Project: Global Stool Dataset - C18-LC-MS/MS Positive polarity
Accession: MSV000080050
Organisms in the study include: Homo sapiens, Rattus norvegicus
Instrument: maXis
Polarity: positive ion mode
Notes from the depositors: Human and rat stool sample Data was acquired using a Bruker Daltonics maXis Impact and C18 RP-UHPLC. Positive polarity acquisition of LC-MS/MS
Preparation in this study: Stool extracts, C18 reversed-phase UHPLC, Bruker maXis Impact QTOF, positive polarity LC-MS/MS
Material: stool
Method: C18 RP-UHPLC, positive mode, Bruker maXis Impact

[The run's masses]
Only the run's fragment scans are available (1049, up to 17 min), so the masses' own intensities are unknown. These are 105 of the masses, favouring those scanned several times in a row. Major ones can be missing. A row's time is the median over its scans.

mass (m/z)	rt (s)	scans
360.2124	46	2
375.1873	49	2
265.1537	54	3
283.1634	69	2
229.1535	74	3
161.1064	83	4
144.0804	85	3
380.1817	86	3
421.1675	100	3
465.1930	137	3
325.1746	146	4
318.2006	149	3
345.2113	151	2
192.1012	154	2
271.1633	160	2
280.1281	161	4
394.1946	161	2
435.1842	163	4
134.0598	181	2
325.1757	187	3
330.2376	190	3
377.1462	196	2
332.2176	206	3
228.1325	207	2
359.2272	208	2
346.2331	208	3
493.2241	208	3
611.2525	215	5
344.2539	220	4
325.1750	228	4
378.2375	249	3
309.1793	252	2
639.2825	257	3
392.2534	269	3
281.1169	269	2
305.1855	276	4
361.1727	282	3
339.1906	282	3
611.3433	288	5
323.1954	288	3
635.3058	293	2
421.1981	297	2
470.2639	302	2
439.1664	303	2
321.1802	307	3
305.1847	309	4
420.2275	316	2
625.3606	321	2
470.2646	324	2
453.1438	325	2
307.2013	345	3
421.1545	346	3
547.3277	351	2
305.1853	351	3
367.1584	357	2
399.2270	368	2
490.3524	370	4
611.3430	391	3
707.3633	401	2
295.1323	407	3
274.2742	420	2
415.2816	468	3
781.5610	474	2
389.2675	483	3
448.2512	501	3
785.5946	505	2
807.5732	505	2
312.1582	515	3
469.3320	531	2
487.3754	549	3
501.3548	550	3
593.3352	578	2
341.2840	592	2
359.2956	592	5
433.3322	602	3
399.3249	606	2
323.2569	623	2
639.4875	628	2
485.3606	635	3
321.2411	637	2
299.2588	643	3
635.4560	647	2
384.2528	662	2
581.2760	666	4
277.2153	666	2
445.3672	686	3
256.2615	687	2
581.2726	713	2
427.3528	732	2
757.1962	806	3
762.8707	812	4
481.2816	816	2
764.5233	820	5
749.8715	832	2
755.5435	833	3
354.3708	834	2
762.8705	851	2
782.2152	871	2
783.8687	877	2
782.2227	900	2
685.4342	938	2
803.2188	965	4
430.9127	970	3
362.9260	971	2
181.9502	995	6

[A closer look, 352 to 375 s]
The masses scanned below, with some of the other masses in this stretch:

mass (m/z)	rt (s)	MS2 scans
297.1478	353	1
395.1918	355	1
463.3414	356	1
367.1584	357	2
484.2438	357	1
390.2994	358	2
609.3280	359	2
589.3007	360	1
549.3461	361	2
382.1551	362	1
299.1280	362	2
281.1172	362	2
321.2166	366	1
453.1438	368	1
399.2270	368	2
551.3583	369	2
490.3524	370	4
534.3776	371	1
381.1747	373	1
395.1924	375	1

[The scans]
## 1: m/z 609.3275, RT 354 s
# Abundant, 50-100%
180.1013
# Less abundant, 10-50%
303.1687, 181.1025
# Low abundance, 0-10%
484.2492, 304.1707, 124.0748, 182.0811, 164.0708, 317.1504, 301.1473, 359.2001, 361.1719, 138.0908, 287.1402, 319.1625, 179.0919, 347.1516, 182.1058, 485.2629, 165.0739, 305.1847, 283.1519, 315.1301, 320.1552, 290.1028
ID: C33H45N4O7+; most likely C33H44N4O7 as [M+H]+. No structure assigned. Confidence 0.84. Class: Tetrapyrroles and derivatives.
Assigned peaks:
m/z 484.2492 C31H34NO4+
m/z 359.2001 C25H27O2+
m/z 317.1504 C17H21N2O4+
m/z 303.1687 C17H23N2O3+
m/z 182.0811 C9H12NO3+
m/z 180.1013 C10H14NO2+
m/z 164.0708 C9H10NO2+
m/z 124.0748 C7H10NO+

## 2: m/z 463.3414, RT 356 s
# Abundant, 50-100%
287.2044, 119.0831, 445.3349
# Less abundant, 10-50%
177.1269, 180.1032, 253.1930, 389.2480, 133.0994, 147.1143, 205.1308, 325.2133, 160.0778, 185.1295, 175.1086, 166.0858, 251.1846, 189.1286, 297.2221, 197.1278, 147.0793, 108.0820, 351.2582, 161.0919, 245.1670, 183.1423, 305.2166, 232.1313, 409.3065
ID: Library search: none. No confident formula.

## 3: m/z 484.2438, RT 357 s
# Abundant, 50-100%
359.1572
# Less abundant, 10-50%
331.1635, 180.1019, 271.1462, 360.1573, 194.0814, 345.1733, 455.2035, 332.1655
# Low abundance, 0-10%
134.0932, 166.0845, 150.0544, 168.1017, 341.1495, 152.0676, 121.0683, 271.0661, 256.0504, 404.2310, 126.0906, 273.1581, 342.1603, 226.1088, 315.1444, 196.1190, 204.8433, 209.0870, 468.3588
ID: Best ion formula, uncertain: C26H34N3O6+. Confidence 0.53.
Assigned peaks:
m/z 455.2035 C24H29N3O6+•
m/z 404.2310 C25H30N3O2+ loss of CH4O4
m/z 359.1572 C19H23N2O5+ loss of C7H11NO
m/z 345.1733 C23H23NO2+•
m/z 341.1495 C19H21N2O4+ loss of C7H13NO2
m/z 331.1635 C18H23N2O4+ loss of C8H11NO2
m/z 273.1581 C16H21N2O2+
m/z 271.1462 C21H19+
m/z 196.1190 C7H18NO5+
m/z 194.0814 C10H12NO3+
m/z 180.1019 C10H14NO2+
m/z 168.1017 C9H14NO2+
m/z 150.0544 C8H8NO2+
m/z 126.0906 C7H12NO+

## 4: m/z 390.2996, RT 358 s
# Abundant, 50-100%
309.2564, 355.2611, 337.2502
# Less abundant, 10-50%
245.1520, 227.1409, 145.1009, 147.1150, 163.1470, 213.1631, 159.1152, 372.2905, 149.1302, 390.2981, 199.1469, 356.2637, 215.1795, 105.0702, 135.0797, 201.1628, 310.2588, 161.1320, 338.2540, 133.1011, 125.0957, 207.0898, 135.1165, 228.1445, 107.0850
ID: Best ion formula, uncertain: C24H40NO3+. Confidence 0.80. Class: Steroids and steroid derivatives.
Assigned peaks:
m/z 390.2981 precursor
m/z 372.2905 C24H38NO2+ loss of H2O
m/z 355.2611 C24H35O2+ loss of H2O + NH3
m/z 337.2502 C24H33O+ loss of 2 H2O + NH3
m/z 309.2564 C23H33+
m/z 245.1520 C16H21O2+ loss of C8H19NO
m/z 215.1795 C16H23+ loss of C8H17NO3
m/z 213.1631 C16H21+ loss of C8H19NO3
m/z 207.0898 C11H13NO3+•
m/z 201.1628 C15H21+ loss of C9H19NO3
m/z 199.1469 C15H19+ loss of C9H21NO3
m/z 163.1470 C12H19+
m/z 161.1320 C12H17+
m/z 145.1009 C11H13+
m/z 135.1165 C10H15+
m/z 135.0797 C9H11O+
m/z 133.1011 C10H13+
m/z 125.0957 C8H13O+
m/z 107.0850 C8H11+
m/z 105.0702 C8H9+

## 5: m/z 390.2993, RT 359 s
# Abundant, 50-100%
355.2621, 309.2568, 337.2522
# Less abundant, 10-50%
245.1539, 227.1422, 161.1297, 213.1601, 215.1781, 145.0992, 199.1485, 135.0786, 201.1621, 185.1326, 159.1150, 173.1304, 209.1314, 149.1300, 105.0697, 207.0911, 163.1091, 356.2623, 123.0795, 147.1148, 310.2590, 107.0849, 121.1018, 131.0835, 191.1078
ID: C24H40NO3+; most likely C24H39NO3 as [M+H]+. No structure assigned. Confidence 0.77. Class: Steroids and steroid derivatives.
Possible structures (probability):
CC(CCC(=O)O)C1CCC2C3CCC4CC(N)CCC4(C)C3CC(=O)C12C as [M+H]+ (in silico) (8%)
CC(CCC(=O)O)C1CCC2C3CCC4CCCC(N)C4(C)C3CC(=O)C12C as [M+H]+ (5%)
CC(C=CC(=O)O)C1CCC2C3CCC4CCCCC4(C)C3CC(=O)C12C as [M+NH4]+ (3%)
none of these (84%)
Assigned peaks:
m/z 355.2621 C24H35O2+ loss of H2O + NH3
m/z 337.2522 C24H33O+ loss of 2 H2O + NH3
m/z 309.2568 C23H33+
m/z 245.1539 C16H21O2+ loss of C8H19NO
m/z 215.1781 C16H23+ loss of C8H17NO3
m/z 209.1314 C16H17+
m/z 201.1621 C15H21+ loss of C9H19NO3
m/z 199.1485 C15H19+ loss of C9H21NO3
m/z 191.1078 C12H15O2+ loss of C12H25NO
m/z 185.1326 C14H17+
m/z 123.0795 C8H11O+
m/z 121.1018 C9H13+
m/z 107.0849 C8H11+
m/z 105.0697 C8H9+

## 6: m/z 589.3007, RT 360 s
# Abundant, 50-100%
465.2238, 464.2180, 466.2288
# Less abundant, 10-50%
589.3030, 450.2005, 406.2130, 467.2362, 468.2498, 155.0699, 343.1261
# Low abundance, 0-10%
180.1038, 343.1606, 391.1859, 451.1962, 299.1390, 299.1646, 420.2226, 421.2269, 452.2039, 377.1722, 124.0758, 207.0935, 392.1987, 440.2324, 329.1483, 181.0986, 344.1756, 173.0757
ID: C33H41N4O6+; most likely C33H40N4O6 as [M+H]+. No structure assigned. Confidence 0.91. Class: Tetrapyrroles and derivatives.
Possible structures for C33H40N4O6 [M+H]+ (probability):
CCC1=C(C)C(=CC2=NC(=Cc3[nH]c(CC4NC(=O)C(C)=C4CC)c(C)c3CCC(=O)O)C(CCC(=O)O)=C2C)NC1=O (in silico) (14%)
none of these (86%)
Assigned peaks:
m/z 589.3030 precursor
m/z 465.2238 C28H33O6+ loss of C5H8N4
m/z 451.1962 C24H27N4O5+ loss of C9H14O
m/z 450.2005 C25H28N3O5+ loss of C8H13NO
m/z 440.2324 C28H30N3O2+ loss of C5H11NO4
m/z 421.2269 C29H29N2O+ loss of C4H12N2O5
m/z 391.1859 C20H27N2O6+ loss of C13H14N2
m/z 344.1756 C22H22N3O+
m/z 343.1606 C14H23N4O6+
m/z 343.1261 C18H19N2O5+
m/z 329.1483 C18H21N2O4+
m/z 299.1646 C19H23O3+
m/z 299.1390 C17H19N2O3+
m/z 155.0699 C8H11O3+
m/z 124.0758 C7H10NO+

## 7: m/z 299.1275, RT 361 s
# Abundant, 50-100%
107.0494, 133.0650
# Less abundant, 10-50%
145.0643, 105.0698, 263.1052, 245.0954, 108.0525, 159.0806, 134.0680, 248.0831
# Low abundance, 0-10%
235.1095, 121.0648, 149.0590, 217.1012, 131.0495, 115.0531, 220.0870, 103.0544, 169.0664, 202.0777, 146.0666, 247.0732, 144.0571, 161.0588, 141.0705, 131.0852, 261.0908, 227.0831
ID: C18H18O4, [M+H]+: Enterolactone or an isomer (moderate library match). O=C1OCC(Cc2cccc(O)c2)C1Cc1cccc(O)c1. Compound class: Lignans, neolignans and related compounds / Furanoid lignans.
Assigned peaks:
m/z 263.1052 C18H15O2+ loss of 2 H2O
m/z 248.0831 C17H12O2+•
m/z 245.0954 C18H13O+ loss of 3 H2O
m/z 217.1012 C17H13+
m/z 161.0588 C10H9O2+ loss of C8H10O2
m/z 159.0806 C11H11O+ loss of C7H8O3
m/z 149.0590 C9H9O2+ loss of C9H10O2
m/z 145.0643 C10H9O+ loss of C8H10O3
m/z 133.0650 C9H9O+ loss of C9H10O3
m/z 131.0495 C9H7O+ loss of C9H12O3
m/z 121.0648 C8H9O+ loss of C10H10O3
m/z 107.0494 C7H7O+ loss of C11H12O3
m/z 105.0698 C8H9+ loss of C10H10O4

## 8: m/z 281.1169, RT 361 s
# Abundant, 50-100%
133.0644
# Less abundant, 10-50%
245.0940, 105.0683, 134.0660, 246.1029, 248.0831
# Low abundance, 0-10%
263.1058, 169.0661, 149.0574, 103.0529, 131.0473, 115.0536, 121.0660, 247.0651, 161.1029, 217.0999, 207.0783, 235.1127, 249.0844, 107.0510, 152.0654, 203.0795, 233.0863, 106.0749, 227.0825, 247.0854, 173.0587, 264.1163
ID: Elutes with scan 7, and the two masses fit one molecule, C18H18O4, as [M+H]+ there and [M+H-H2O]+ here. So this ion is probably C18H17O3+.
Assigned peaks:
m/z 263.1058 C18H15O2+ loss of H2O
m/z 248.0831 C17H12O2+•
m/z 246.1029 C18H14O+•
m/z 245.0940 C18H13O+ loss of 2 H2O
m/z 235.1127 C17H15O+ loss of CH2O2
m/z 217.0999 C17H13+ loss of CH2O2 + H2O
m/z 173.0587 C11H9O2+ loss of C7H8O
m/z 133.0644 C9H9O+ loss of C9H8O2
m/z 115.0536 C9H7+ loss of C9H10O3
m/z 103.0529 C8H7+ loss of C10H10O3

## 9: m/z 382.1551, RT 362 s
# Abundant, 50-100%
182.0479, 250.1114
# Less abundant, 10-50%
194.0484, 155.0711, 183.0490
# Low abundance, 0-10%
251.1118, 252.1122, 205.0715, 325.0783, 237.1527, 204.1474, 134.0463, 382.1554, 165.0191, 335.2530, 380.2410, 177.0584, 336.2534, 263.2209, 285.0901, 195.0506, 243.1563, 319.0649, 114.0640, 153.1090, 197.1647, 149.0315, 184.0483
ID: C16H24N5O4S+; most likely C16H23N5O4S as [M+H]+. No structure assigned. Confidence 0.74. Class: Purine nucleosides.
Possible structures for C16H23N5O4S [M+H]+ (probability):
CSc1nc(NCC=C(C)C)c2ncn(C3OC(CO)C(O)C3O)c2n1 (48%)
C=C(C)CCNc1nc(SC)nc2c1ncn2C1OC(CO)C(O)C1O (6%)
none of these (46%)
Assigned peaks:
m/z 382.1554 precursor
m/z 250.1114 C11H16N5S+ loss of C5H8O4
m/z 205.0715 C9H9N4O2+ loss of C7H15NO2S
m/z 177.0584 C7H13O3S+
m/z 165.0191 C8H5O4+
m/z 155.0711 C8H11O3+
m/z 134.0463 C5H4N5+

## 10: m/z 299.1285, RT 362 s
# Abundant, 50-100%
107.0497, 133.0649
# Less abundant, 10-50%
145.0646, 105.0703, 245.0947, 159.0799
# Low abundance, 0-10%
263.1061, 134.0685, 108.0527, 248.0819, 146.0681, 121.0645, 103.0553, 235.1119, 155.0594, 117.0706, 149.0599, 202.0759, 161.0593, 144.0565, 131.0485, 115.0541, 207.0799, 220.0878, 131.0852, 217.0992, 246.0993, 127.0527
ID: Formula C18H18O4, ion [M+H]+. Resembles Enterolactone (O=C1OCC(Cc2cccc(O)c2)C1Cc1cccc(O)c1) but not peak for peak; possibly an isomer. Class: Lignans, neolignans and related compounds / Furanoid lignans.
Assigned peaks:
m/z 263.1061 C18H15O2+ loss of 2 H2O
m/z 245.0947 C18H13O+ loss of 3 H2O
m/z 235.1119 C17H15O+ loss of CH2O2 + H2O
m/z 161.0593 C10H9O2+ loss of C8H10O2
m/z 159.0799 C11H11O+ loss of C7H8O3
m/z 149.0599 C9H9O2+ loss of C9H10O2
m/z 145.0646 C10H9O+ loss of C8H10O3
m/z 133.0649 C9H9O+ loss of C9H10O3
m/z 131.0485 C9H7O+ loss of C9H12O3
m/z 121.0645 C8H9O+ loss of C10H10O3
m/z 107.0497 C7H7O+ loss of C11H12O3
m/z 105.0703 C8H9+ loss of C10H10O4

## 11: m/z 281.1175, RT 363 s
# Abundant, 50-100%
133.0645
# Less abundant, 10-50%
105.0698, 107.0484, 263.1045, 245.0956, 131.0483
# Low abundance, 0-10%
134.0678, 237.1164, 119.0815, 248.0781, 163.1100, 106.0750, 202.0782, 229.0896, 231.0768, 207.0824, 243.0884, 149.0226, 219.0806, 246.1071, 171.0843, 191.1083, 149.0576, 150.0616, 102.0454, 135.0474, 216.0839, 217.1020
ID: Elutes with scan 7, and the two masses fit one molecule, C18H18O4, as [M+H]+ there and [M+H-H2O]+ here. The ion is then C18H17O3+.
Possible structures for C18H18O4 [M+H-H2O]+ (probability):
Enterolactone, O=C1OCC(Cc2cccc(O)c2)C1Cc1cccc(O)c1 (26%)
none of these (74%)
Assigned peaks:
m/z 263.1045 C18H15O2+ loss of H2O
m/z 245.0956 C18H13O+ loss of 2 H2O
m/z 219.0806 C16H11O+ loss of C2H6O2
m/z 217.1020 C17H13+ loss of CH2O2 + H2O
m/z 149.0226 C8H5O3+ loss of C10H12
m/z 133.0645 C9H9O+ loss of C9H8O2
m/z 131.0483 C9H7O+ loss of C9H10O2
m/z 107.0484 C7H7O+ loss of C11H10O2
m/z 105.0698 C8H9+ loss of C10H8O3

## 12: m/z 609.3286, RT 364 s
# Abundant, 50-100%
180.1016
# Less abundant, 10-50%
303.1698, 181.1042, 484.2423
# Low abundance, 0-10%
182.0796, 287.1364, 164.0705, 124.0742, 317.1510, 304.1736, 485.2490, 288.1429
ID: C33H45N4O7+; most likely C33H44N4O7 as [M+H]+. No structure assigned. Confidence 0.86. Class: Tetrapyrroles and derivatives.
Assigned peaks:
m/z 485.2490 C28H37O7+ loss of C5H8N4
m/z 484.2423 C26H34N3O6+ loss of C7H11NO
m/z 303.1698 C17H23N2O3+
m/z 180.1016 C10H14NO2+
m/z 164.0705 C9H10NO2+

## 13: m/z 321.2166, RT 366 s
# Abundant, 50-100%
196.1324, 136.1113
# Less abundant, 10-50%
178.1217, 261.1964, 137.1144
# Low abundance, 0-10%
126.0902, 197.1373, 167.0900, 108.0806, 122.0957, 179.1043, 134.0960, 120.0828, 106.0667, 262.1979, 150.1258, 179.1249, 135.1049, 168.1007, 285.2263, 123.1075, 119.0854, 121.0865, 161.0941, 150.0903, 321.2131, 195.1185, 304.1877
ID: Best ion formula, uncertain: C18H29N2O3+. Confidence 0.81.
Assigned peaks:
m/z 321.2131 precursor
m/z 261.1964 C16H25N2O+ loss of C2H4O2
m/z 196.1324 C11H18NO2+ loss of C7H11NO
m/z 178.1217 C11H16NO+ loss of C7H13NO2
m/z 136.1113 C9H14N+ loss of C9H15NO3
m/z 134.0960 C9H12N+ loss of C9H17NO3
m/z 126.0902 C7H12NO+ loss of C11H17NO2
m/z 122.0957 C8H12N+ loss of C10H17NO3
m/z 108.0806 C7H10N+

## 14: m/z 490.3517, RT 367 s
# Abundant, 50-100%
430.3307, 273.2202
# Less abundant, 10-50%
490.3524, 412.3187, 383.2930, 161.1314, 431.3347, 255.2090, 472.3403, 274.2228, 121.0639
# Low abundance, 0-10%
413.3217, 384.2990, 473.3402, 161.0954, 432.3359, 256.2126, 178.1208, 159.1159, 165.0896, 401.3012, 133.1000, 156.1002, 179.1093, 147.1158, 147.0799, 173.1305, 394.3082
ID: C29H48NO5+; most likely C29H47NO5 as [M+H]+. No structure assigned. Confidence 0.94. Class: Steroids and steroid derivatives.
Possible structures for C29H47NO5 [M+H]+ (probability):
CC(=O)OC1CC(CO)CNC12OC1CC3C4CCC5CC(O)CCC5(C)C4CCC3(C)C1C2C (in silico) (15%)
CC(=O)OC1CCC2(C)C(CCC3C2CCC2(C)C3CC3OC4(NCC(CO)CC4O)C(C)C32)C1 (in silico) (3%)
none of these (82%)
Assigned peaks:
m/z 490.3524 precursor
m/z 472.3403 C29H46NO4+ loss of H2O
m/z 430.3307 C27H44NO3+ loss of C2H4O2
m/z 412.3187 C27H42NO2+ loss of C2H6O3
m/z 383.2930 C26H39O2+ loss of C3H9NO3
m/z 273.2202 C19H29O+
m/z 255.2090 C19H27+
m/z 165.0896 C10H13O2+
m/z 161.1314 C12H17+
m/z 161.0954 C11H13O+
m/z 159.1159 C12H15+
m/z 133.1000 C10H13+
m/z 121.0639 C8H9O+

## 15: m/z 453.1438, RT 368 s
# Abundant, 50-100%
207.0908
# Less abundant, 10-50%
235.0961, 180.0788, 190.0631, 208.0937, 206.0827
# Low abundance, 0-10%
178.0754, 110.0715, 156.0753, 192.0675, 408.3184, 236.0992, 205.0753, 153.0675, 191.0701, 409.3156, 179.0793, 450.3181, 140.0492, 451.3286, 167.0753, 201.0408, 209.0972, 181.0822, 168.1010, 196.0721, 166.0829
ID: C22H22ClN6O3+; most likely C22H21ClN6O3 as [M+H]+. No structure assigned. Confidence 0.91.
Possible structures for C22H21ClN6O3 [M+H]+ (probability):
CC(O)CCc1nc(Cl)c(C(=O)O)n1Cc1ccc(-c2ccccc2-c2nn[nH]n2)cc1 (in silico) (9%)
CCCC(O)c1nc(Cl)c(C(=O)O)n1Cc1ccc(-c2ccccc2-c2nn[nH]n2)cc1 (in silico) (3%)
none of these (88%)
Assigned peaks:
m/z 207.0908 C14H11N2+
m/z 205.0753 C14H9N2+
m/z 190.0631 C8H13ClNO2+
m/z 153.0675 C6H14ClO2+
m/z 110.0715 C5H8N3+

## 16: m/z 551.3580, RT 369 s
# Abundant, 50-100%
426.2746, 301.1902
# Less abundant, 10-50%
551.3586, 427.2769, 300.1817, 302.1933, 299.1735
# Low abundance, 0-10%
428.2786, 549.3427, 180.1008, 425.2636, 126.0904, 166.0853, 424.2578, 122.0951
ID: Best ion formula, uncertain: C32H47N4O4+. Confidence 0.50.
Assigned peaks:
m/z 551.3586 precursor
m/z 426.2746 C25H36N3O3+ loss of C7H11NO
m/z 301.1902 C18H25N2O2+
m/z 300.1817 C18H24N2O2+•
m/z 299.1735 C18H23N2O2+
m/z 180.1008 C10H14NO2+

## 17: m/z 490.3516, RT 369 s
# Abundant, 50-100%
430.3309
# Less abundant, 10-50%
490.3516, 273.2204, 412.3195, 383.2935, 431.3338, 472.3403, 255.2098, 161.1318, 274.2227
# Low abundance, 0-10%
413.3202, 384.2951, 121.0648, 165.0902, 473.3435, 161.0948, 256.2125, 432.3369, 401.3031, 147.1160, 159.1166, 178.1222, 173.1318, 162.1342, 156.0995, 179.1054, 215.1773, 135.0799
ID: C29H48NO5+; most likely C29H47NO5 as [M+H]+. No structure assigned. Confidence 0.94. Class: Steroids and steroid derivatives.
Possible structures for C29H47NO5 [M+H]+ (probability):
CC(=O)OC1CC(CO)CNC12OC1CC3C4CCC5CC(O)CCC5(C)C4CCC3(C)C1C2C (in silico) (15%)
CC(=O)OC1CCC2(C)C(CCC3C2CCC2(C)C3CC3OC4(NCC(CO)CC4O)C(C)C32)C1 (in silico) (3%)
none of these (82%)
Assigned peaks:
m/z 490.3516 precursor
m/z 472.3403 C29H46NO4+ loss of H2O
m/z 430.3309 C27H44NO3+ loss of C2H4O2
m/z 412.3195 C27H42NO2+ loss of C2H6O3
m/z 401.3031 C26H41O3+ loss of C3H7NO2
m/z 383.2935 C26H39O2+ loss of C3H9NO3
m/z 273.2204 C19H29O+
m/z 255.2098 C19H27+
m/z 165.0902 C10H13O2+
m/z 161.1318 C12H17+
m/z 161.0948 C11H13O+
m/z 121.0648 C8H9O+

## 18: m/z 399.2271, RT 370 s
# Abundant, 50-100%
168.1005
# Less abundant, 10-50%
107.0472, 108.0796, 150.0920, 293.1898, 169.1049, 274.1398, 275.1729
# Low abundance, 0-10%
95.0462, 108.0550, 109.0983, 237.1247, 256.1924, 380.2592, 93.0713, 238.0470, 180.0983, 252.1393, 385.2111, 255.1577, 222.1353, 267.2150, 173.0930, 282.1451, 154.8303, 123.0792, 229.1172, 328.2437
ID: C23H31N2O4+; most likely C23H30N2O4 as [M+H]+. No structure assigned. This scan alone may not settle the call. Confidence 0.79.
Assigned peaks:
m/z 385.2111 C22H29N2O4+ loss of CH2
m/z 293.1898 C21H25O+ loss of C2H6N2O3
m/z 275.1729 C16H23N2O2+ loss of C7H8O2
m/z 255.1577 C14H23O4+ loss of C9H8N2
m/z 252.1393 C17H18NO+ loss of C6H13NO3
m/z 237.1247 C12H17N2O3+ loss of C11H14O
m/z 229.1172 C10H17N2O4+ loss of C13H14
m/z 173.0930 C7H13N2O3+
m/z 168.1005 C9H14NO2+
m/z 150.0920 C9H12NO+
m/z 123.0792 C8H11O+
m/z 108.0796 C7H10N+

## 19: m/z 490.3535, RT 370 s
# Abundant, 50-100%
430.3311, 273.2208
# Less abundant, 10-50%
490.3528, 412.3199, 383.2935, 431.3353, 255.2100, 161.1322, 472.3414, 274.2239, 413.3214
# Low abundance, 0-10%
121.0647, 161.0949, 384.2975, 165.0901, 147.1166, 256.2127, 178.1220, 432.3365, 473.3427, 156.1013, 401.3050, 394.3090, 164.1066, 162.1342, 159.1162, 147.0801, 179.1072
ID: C29H48NO5+; most likely C29H47NO5 as [M+H]+. No structure assigned. Confidence 0.94. Class: Steroids and steroid derivatives.
Possible structures for C29H47NO5 [M+H]+ (probability):
CC(=O)OC1CC(CO)CNC12OC1CC3C4CCC5CC(O)CCC5(C)C4CCC3(C)C1C2C (in silico) (15%)
CC(=O)OC1CCC2(C)C(CCC3C2CCC2(C)C3CC3OC4(NCC(CO)CC4O)C(C)C32)C1 (in silico) (3%)
none of these (82%)
Assigned peaks:
m/z 490.3528 precursor
m/z 472.3414 C29H46NO4+ loss of H2O
m/z 430.3311 C27H44NO3+ loss of C2H4O2
m/z 412.3199 C27H42NO2+ loss of C2H6O3
m/z 401.3050 C26H41O3+ loss of C3H7NO2
m/z 383.2935 C26H39O2+ loss of C3H9NO3
m/z 273.2208 C19H29O+
m/z 255.2100 C19H27+
m/z 178.1220 C11H16NO+
m/z 165.0901 C10H13O2+
m/z 161.1322 C12H17+
m/z 161.0949 C11H13O+
m/z 156.1013 C8H14NO2+
m/z 147.1166 C11H15+
m/z 121.0647 C8H9O+

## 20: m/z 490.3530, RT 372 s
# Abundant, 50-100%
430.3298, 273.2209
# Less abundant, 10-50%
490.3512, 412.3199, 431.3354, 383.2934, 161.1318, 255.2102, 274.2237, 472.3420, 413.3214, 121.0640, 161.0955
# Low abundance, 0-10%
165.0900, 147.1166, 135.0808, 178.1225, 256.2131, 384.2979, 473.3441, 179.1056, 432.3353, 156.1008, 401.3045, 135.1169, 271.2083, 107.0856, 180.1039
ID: C29H48NO5+; most likely C29H47NO5 as [M+H]+. No structure assigned. Confidence 0.94. Class: Steroids and steroid derivatives.
Possible structures for C29H47NO5 [M+H]+ (probability):
CC(=O)OC1CC(CO)CNC12OC1CC3C4CCC5CC(O)CCC5(C)C4CCC3(C)C1C2C (in silico) (15%)
CC(=O)OC1CCC2(C)C(CCC3C2CCC2(C)C3CC3OC4(NCC(CO)CC4O)C(C)C32)C1 (in silico) (3%)
none of these (82%)
Assigned peaks:
m/z 490.3512 precursor
m/z 472.3420 C29H46NO4+ loss of H2O
m/z 430.3298 C27H44NO3+ loss of C2H4O2
m/z 412.3199 C27H42NO2+ loss of C2H6O3
m/z 401.3045 C26H41O3+ loss of C3H7NO2
m/z 383.2934 C26H39O2+ loss of C3H9NO3
m/z 273.2209 C19H29O+
m/z 255.2102 C19H27+
m/z 179.1056 C11H15O2+
m/z 178.1225 C11H16NO+
m/z 165.0900 C10H13O2+
m/z 161.1318 C12H17+
m/z 161.0955 C11H13O+
m/z 156.1008 C8H14NO2+
m/z 147.1166 C11H15+
m/z 135.1169 C10H15+
m/z 135.0808 C9H11O+
m/z 121.0640 C8H9O+
m/z 107.0856 C8H11+

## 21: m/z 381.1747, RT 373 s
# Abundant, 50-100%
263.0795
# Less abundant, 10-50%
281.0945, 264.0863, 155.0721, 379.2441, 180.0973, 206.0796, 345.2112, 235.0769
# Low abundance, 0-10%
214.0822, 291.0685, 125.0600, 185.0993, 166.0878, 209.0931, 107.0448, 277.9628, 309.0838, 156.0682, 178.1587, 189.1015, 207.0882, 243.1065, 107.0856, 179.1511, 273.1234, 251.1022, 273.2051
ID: Best ion formula, uncertain: C16H29O10+. The call may need more than this one scan. Some main peaks are unassigned, so the spectrum may be mixed.

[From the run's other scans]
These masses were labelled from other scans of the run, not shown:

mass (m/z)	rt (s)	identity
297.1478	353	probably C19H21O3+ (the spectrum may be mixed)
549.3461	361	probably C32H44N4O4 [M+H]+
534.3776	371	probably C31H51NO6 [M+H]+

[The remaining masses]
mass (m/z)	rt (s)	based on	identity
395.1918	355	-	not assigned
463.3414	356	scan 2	not assigned
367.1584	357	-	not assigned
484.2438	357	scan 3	tentatively C26H34N3O6+
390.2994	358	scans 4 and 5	probably C24H39NO3 [M+H]+
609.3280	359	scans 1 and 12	probably C33H44N4O7 [M+H]+
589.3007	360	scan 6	probably C33H40N4O6 [M+H]+
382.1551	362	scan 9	probably C16H23N5O4S [M+H]+
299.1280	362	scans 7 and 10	tentatively Enterolactone or an isomer, C18H18O4 [M+H]+
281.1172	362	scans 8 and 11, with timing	probably [M+H-H2O]+ of the molecule that gives 299.1280 (tentatively Enterolactone or an isomer)
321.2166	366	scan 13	tentatively C18H29N2O3+
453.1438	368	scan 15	probably C22H21ClN6O3 [M+H]+
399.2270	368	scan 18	probably C23H30N2O4 [M+H]+
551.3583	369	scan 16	tentatively C32H47N4O4+
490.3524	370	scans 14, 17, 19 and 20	probably C29H47NO5 [M+H]+
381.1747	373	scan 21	tentatively C16H29O10+ (the spectrum may be mixed)
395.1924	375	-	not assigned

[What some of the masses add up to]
- At 362 s, 2 masses probably come from one molecule, tentatively Enterolactone or an isomer (C18H18O4): 299.1280 [M+H]+ and 281.1172 [M+H-H2O]+.